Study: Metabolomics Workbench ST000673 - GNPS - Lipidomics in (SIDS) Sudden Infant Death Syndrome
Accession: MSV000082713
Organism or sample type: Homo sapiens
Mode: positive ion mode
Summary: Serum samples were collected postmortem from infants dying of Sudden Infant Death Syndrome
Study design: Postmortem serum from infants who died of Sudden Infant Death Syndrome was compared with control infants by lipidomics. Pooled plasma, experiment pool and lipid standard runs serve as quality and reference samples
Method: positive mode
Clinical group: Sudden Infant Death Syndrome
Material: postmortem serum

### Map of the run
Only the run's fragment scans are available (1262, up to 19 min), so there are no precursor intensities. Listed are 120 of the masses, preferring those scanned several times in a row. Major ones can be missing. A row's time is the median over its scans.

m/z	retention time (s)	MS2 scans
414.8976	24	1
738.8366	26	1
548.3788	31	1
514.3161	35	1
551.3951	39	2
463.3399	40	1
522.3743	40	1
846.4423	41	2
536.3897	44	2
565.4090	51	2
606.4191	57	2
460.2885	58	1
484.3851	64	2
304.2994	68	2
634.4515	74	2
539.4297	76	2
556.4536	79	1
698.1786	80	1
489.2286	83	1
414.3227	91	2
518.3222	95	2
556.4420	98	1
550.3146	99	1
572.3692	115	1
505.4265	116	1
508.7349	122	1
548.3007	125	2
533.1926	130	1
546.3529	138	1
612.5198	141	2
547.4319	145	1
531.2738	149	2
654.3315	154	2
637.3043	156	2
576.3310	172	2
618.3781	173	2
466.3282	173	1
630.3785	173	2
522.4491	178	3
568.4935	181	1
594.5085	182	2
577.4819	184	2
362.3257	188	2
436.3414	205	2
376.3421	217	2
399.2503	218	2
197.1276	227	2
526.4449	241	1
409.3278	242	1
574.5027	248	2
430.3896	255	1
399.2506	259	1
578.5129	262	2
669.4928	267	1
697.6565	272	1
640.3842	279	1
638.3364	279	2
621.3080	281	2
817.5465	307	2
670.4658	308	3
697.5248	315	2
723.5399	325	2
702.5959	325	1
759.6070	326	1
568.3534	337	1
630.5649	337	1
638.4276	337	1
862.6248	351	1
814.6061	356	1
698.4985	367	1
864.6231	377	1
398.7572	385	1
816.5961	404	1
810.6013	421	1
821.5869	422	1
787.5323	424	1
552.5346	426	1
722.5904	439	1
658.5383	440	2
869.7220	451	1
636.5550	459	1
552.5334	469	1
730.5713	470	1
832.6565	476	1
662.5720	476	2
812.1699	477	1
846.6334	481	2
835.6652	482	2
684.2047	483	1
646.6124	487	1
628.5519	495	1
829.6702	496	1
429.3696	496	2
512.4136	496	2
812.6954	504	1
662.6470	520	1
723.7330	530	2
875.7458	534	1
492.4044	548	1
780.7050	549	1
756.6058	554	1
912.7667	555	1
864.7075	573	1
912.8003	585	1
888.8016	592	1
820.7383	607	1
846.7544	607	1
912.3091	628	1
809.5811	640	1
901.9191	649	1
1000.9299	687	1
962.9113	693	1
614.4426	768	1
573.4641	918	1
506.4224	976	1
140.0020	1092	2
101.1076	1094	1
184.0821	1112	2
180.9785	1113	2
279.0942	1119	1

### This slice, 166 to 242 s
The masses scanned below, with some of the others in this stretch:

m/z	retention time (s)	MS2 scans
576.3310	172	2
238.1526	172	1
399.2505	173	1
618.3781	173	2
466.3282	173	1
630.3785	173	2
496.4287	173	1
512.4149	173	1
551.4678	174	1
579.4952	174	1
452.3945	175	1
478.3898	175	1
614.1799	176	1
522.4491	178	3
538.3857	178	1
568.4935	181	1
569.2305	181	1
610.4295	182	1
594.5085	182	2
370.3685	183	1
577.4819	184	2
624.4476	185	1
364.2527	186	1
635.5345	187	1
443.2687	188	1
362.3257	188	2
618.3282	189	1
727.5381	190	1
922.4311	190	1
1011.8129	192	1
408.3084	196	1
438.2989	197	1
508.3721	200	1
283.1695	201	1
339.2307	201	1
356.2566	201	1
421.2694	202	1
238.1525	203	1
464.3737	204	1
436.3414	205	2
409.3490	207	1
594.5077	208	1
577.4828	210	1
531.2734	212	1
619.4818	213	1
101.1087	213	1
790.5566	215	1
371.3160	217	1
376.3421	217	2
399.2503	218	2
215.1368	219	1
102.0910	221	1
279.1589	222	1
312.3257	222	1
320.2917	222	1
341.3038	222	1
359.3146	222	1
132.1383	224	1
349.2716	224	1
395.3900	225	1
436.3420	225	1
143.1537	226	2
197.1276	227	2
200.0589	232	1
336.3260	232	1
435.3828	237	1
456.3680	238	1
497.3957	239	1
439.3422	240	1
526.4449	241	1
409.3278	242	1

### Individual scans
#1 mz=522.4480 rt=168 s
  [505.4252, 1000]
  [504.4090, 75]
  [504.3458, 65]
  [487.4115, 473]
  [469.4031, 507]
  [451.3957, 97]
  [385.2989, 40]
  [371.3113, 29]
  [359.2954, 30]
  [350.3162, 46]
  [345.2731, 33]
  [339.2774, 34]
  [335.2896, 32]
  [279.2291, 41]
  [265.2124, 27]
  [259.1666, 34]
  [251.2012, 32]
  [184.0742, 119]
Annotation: Tentative formulas, best first: C32H60NO4+, score 0.48; C27H60N3O6+, score 0.19. Precursor loses NH3 to 505.4252, H2O + NH3 to 487.4115.

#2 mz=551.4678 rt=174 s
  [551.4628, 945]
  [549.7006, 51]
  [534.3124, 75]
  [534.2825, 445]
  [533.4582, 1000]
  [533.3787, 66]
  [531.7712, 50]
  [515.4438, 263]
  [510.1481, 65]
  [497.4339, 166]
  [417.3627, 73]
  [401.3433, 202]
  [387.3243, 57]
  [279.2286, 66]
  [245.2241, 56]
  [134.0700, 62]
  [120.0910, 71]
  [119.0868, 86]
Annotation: Precursor loses H2O to 533.4582, 3 H2O to 497.4339. Fragments with one fitting formula: 119.0868 C9H11+.

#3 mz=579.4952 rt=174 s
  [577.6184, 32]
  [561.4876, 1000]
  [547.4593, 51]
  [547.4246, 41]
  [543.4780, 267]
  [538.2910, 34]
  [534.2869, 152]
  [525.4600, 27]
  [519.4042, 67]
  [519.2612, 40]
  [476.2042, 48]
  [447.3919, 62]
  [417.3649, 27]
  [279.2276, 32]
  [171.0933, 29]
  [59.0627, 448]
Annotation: Precursor loses H2O to 561.4876, 2 H2O to 543.4780.

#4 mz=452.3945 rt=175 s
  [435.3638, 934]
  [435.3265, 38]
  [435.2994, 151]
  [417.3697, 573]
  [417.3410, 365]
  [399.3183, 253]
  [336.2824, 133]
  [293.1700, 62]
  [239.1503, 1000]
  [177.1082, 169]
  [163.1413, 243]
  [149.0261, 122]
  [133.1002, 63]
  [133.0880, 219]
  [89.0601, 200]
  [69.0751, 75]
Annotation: Ion formula C24H54NO6+; adduct and structure open. A better scan would help confirm this.

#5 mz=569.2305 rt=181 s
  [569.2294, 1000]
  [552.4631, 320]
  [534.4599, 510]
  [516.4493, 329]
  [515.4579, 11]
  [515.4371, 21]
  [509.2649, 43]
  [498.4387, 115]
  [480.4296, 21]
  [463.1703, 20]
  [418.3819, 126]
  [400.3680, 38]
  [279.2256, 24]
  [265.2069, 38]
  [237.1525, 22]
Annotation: Tentative composition C33H38KO6+. Another ion of the same compound would help confirm this.

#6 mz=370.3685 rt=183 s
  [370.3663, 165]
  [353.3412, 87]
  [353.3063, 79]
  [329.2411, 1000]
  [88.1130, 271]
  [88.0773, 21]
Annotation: Ion formula C23H48NO2+; adduct and structure open. Much of the strong signal is not assigned to this ion.

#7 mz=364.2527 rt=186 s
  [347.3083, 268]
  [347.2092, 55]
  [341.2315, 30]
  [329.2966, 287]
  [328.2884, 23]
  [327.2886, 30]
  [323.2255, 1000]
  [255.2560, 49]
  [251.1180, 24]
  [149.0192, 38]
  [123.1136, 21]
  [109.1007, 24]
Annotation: Tentative formulas, best first: C18H38NO4S+, score 0.12.

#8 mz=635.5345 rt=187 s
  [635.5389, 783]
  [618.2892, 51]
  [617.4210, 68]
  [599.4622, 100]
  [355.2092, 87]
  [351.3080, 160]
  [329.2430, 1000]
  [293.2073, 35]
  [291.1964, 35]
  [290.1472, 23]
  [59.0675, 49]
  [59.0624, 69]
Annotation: Tentative composition C38H71N2O5+. Another ion of the same compound would help confirm this. Confidence 0.86.
Peak formulas, by exact mass:
- 635.5389 C38H71N2O5+ (precursor)
- 329.2430 C17H33N2O4+

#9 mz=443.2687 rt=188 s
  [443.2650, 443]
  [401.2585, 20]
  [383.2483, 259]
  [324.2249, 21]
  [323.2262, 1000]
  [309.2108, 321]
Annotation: Tentative formulas, best first: C21H39N4O4S+, score 0.08. Precursor loses C2H4O2 to 383.2483.

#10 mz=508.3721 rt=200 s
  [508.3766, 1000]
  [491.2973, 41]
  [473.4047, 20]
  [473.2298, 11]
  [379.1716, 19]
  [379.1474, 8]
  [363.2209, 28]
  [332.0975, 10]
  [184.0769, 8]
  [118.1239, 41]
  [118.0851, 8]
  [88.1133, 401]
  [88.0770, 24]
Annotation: Fragments with one fitting formula: 118.1239 C6H16NO+, 88.1133 C5H14N+, 88.0770 C4H10NO+.

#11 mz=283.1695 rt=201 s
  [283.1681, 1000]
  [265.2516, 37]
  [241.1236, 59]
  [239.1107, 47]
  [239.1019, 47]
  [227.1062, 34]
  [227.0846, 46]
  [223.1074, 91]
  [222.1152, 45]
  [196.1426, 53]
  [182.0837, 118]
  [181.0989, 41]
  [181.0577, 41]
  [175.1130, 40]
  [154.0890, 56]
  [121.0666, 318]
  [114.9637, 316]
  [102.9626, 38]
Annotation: C19H23O2+; most likely C19H22O2 as [M+H]+. No structure assigned.

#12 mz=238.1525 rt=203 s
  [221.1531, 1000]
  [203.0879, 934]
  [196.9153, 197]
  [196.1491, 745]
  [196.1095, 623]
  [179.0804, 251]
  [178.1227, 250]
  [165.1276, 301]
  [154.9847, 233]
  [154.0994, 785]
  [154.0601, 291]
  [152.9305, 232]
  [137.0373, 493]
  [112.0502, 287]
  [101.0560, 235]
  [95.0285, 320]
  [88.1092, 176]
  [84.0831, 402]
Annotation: Precursor loses C3H9N to 179.0804.

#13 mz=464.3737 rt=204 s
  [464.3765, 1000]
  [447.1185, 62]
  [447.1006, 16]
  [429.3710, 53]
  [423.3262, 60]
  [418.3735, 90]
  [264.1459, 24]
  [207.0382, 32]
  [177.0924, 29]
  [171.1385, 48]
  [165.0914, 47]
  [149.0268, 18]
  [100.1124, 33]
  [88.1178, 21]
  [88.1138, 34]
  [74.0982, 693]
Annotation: Tentative composition C28H50NO4+. A better scan would help confirm this.

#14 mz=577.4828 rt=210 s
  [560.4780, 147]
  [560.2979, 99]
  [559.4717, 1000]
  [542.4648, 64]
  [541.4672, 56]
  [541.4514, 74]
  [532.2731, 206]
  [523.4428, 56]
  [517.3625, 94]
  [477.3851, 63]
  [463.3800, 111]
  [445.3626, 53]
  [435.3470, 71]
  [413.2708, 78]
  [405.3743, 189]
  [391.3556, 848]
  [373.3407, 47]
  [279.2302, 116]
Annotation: Tentative composition C36H65O5+. Confidence 0.56.
Peak formulas, by exact mass:
- 559.4717 C36H63O4+ (H2O lost)
- 463.3800 C29H51O4+
- 435.3470 C27H47O4+
- 405.3743 C27H49O2+
- 391.3556 C26H47O2+
- 279.2302 C18H31O2+

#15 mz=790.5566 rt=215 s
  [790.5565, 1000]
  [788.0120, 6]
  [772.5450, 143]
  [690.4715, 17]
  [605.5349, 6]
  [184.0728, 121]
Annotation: Tentative composition C42H81NO10P+. Confidence 0.90. Class: Glycerophospholipids.
Peak formulas, by exact mass:
- 790.5565 C42H81NO10P+ (precursor)
- 772.5450 C42H79NO9P+ (H2O lost)
- 690.4715 C36H69NO9P+
- 184.0728 C5H15NO4P+

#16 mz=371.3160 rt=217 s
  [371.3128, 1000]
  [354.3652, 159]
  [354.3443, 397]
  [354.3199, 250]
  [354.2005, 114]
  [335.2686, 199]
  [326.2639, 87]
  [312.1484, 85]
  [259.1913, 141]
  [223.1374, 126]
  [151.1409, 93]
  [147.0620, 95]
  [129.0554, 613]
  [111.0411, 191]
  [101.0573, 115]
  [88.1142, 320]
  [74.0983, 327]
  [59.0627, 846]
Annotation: Ion formula C22H43O4+; adduct and structure open. A better scan would help confirm this.

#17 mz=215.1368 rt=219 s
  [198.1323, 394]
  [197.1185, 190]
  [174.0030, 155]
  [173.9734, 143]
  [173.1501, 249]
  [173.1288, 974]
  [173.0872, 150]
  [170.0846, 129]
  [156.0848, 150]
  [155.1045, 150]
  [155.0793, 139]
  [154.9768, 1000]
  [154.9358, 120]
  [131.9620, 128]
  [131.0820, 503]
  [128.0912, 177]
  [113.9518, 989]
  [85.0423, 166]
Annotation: No confident match or formula.

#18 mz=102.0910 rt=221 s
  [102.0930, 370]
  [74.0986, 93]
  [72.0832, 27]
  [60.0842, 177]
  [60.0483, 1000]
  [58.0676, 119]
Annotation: Tentative composition C5H12NO+.

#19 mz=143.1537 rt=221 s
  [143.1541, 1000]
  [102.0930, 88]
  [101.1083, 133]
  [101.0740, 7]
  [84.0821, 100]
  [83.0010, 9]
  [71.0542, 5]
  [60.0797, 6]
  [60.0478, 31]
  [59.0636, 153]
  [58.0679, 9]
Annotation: C8H19N2+; most likely C8H18N2 as [M+H]+. No structure assigned.

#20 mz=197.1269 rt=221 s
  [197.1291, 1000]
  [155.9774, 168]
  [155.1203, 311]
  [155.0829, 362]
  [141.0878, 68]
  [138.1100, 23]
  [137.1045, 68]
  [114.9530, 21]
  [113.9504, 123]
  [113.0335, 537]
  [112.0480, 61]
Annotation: Tentative composition C10H17N2O2+. A better scan would help confirm this. Confidence 0.53.
Peak formulas, by exact mass:
- 197.1291 C10H17N2O2+ (precursor)
- 155.0829 C7H11N2O2+ (C3H6 lost)
- 113.0335 C4H5N2O2+ (C6H12 lost)

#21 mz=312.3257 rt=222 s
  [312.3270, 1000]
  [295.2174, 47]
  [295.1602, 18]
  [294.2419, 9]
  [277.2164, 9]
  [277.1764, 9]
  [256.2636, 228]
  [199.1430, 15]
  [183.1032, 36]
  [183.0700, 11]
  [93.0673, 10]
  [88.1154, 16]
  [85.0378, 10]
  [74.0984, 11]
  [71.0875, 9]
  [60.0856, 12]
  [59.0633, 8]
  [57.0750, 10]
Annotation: Tentative composition C20H42NO+. Confidence 0.82.
Peak formulas, by exact mass:
- 312.3270 C20H42NO+ (precursor)
- 256.2636 C16H34NO+ (C4H8 lost)
Chance of each structure for C20H41NO [M+H]+:
- N-butylhexadecanamide, CCCCCCCCCCCCCCCC(=O)NCCCC, p=0.13
- Palmitamide, N-isobutyl-, CCCCCCCCCCCCCCCC(=O)NCC(C)C, p=0.09
- none of these, p=0.78

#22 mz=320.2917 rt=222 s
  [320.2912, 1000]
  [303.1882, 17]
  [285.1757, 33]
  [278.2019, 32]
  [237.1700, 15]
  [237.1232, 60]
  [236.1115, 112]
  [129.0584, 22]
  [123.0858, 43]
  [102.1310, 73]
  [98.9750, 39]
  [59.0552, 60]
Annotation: Tentative composition C19H39NNaO+. Another ion of the same compound would help confirm this.

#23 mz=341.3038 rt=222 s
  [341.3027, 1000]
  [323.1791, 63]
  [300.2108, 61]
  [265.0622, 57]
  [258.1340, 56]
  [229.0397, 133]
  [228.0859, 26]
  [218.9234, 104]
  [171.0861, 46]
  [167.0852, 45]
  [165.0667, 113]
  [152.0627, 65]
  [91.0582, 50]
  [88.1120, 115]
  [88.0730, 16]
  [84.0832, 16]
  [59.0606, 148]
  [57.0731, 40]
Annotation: Fragments with one fitting formula: 88.1120 C5H14N+, 59.0606 C2H7N2+.

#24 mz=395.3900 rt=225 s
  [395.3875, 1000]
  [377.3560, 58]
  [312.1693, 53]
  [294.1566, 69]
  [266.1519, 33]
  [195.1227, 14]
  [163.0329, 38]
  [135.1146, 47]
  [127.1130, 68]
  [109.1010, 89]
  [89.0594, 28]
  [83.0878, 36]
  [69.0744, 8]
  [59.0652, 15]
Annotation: Fragments with one fitting formula: 127.1130 C8H15O+, 109.1010 C8H13+, 89.0594 C4H9O2+. Often a marker: 89.0594 (polyethylene glycol unit); isomers are possible.

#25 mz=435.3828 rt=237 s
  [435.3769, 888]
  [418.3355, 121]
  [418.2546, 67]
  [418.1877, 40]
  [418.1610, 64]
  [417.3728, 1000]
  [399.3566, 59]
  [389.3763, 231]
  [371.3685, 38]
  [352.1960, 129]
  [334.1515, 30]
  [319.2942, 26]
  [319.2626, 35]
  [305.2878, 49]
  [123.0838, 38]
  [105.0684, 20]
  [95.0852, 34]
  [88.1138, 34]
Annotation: Tentative formulas, best first: C28H51O3+, score 0.94. Top candidate: [M+H]+ of C28H50O3. If C28H51O3+: assigned product ions: 417.3728 C28H49O2+, 389.3763 C27H49O+. Precursor loses H2O to 417.3728, CH2O2 to 389.3763.

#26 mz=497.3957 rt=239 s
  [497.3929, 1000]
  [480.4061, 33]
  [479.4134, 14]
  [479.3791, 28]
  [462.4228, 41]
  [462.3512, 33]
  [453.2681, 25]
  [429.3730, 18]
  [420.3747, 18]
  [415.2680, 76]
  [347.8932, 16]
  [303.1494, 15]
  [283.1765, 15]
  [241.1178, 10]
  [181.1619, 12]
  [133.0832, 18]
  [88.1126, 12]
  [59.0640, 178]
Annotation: Ion formula C28H53N2O5+; adduct and structure open. Another ion of the same compound would help confirm this.

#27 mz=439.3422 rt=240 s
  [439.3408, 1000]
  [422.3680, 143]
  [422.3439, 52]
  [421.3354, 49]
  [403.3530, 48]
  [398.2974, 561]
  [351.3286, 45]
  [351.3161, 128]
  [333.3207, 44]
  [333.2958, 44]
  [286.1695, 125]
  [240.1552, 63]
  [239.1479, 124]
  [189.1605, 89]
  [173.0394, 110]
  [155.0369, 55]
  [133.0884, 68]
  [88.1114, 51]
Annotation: Tentative composition C26H47O5+. A better scan would help confirm this.

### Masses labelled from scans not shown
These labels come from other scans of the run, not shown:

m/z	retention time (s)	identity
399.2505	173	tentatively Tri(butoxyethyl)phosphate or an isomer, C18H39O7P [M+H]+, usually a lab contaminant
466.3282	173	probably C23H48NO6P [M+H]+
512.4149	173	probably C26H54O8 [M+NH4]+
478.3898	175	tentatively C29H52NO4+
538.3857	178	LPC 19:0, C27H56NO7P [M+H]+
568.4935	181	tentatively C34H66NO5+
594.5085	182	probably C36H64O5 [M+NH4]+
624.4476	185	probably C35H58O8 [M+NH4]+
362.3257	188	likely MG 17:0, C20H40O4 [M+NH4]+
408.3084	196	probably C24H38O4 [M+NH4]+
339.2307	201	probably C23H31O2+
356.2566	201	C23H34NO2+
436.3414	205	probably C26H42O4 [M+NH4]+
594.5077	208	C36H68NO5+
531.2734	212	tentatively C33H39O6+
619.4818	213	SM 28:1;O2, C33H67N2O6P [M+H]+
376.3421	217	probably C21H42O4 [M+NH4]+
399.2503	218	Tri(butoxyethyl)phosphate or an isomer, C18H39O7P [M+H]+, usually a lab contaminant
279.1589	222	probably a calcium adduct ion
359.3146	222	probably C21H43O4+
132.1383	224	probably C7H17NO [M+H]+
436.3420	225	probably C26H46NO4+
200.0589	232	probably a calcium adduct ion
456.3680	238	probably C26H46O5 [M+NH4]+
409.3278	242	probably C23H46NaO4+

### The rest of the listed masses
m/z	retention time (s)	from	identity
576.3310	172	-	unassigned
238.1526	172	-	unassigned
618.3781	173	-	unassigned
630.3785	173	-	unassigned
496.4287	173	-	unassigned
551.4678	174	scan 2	unassigned
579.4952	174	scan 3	unassigned
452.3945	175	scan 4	probably C24H54NO6+, in a PEG-type series, so probably a contaminant
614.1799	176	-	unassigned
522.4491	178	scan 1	unassigned
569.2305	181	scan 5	tentatively C33H38KO6+
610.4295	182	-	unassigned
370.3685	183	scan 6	probably C23H48NO2+ (the spectrum may be mixed)
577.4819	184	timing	probably [M+H]+ of the molecule that gives 594.5085 (C36H64O5)
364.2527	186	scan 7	unassigned
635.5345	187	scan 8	tentatively C38H71N2O5+
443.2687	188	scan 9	unassigned
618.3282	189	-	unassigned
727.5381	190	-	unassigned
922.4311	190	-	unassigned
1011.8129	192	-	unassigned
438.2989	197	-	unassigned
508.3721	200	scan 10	unassigned
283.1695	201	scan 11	probably C19H22O2 [M+H]+
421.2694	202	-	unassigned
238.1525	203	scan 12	unassigned
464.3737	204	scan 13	tentatively C28H50NO4+
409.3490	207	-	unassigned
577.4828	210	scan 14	tentatively C36H65O5+
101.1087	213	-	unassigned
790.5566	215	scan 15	tentatively C42H81NO10P+
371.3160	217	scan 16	probably C22H43O4+
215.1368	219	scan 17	unassigned
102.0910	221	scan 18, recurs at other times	tentatively C5H12NO+ (perhaps background, or a peak's tail)
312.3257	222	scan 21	tentatively C20H42NO+
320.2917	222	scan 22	tentatively C19H39NNaO+
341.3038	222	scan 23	unassigned
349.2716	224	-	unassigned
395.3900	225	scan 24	unassigned
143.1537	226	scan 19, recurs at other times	probably C8H18N2 [M+H]+ (perhaps background, or a peak's tail)
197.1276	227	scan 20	tentatively C10H17N2O2+
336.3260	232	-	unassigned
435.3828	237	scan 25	unassigned
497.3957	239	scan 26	probably C28H53N2O5+
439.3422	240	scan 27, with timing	probably [M+H]+ of the molecule that gives 456.3680 (C26H46O5)
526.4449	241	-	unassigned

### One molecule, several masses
- At 182 s, 2 masses probably come from one molecule, C36H64O5: 594.5085 [M+NH4]+ and 577.4819 [M+H]+.
- At 238 s, 2 masses probably come from one molecule, C26H46O5: 456.3680 [M+NH4]+ and 439.3422 [M+H]+.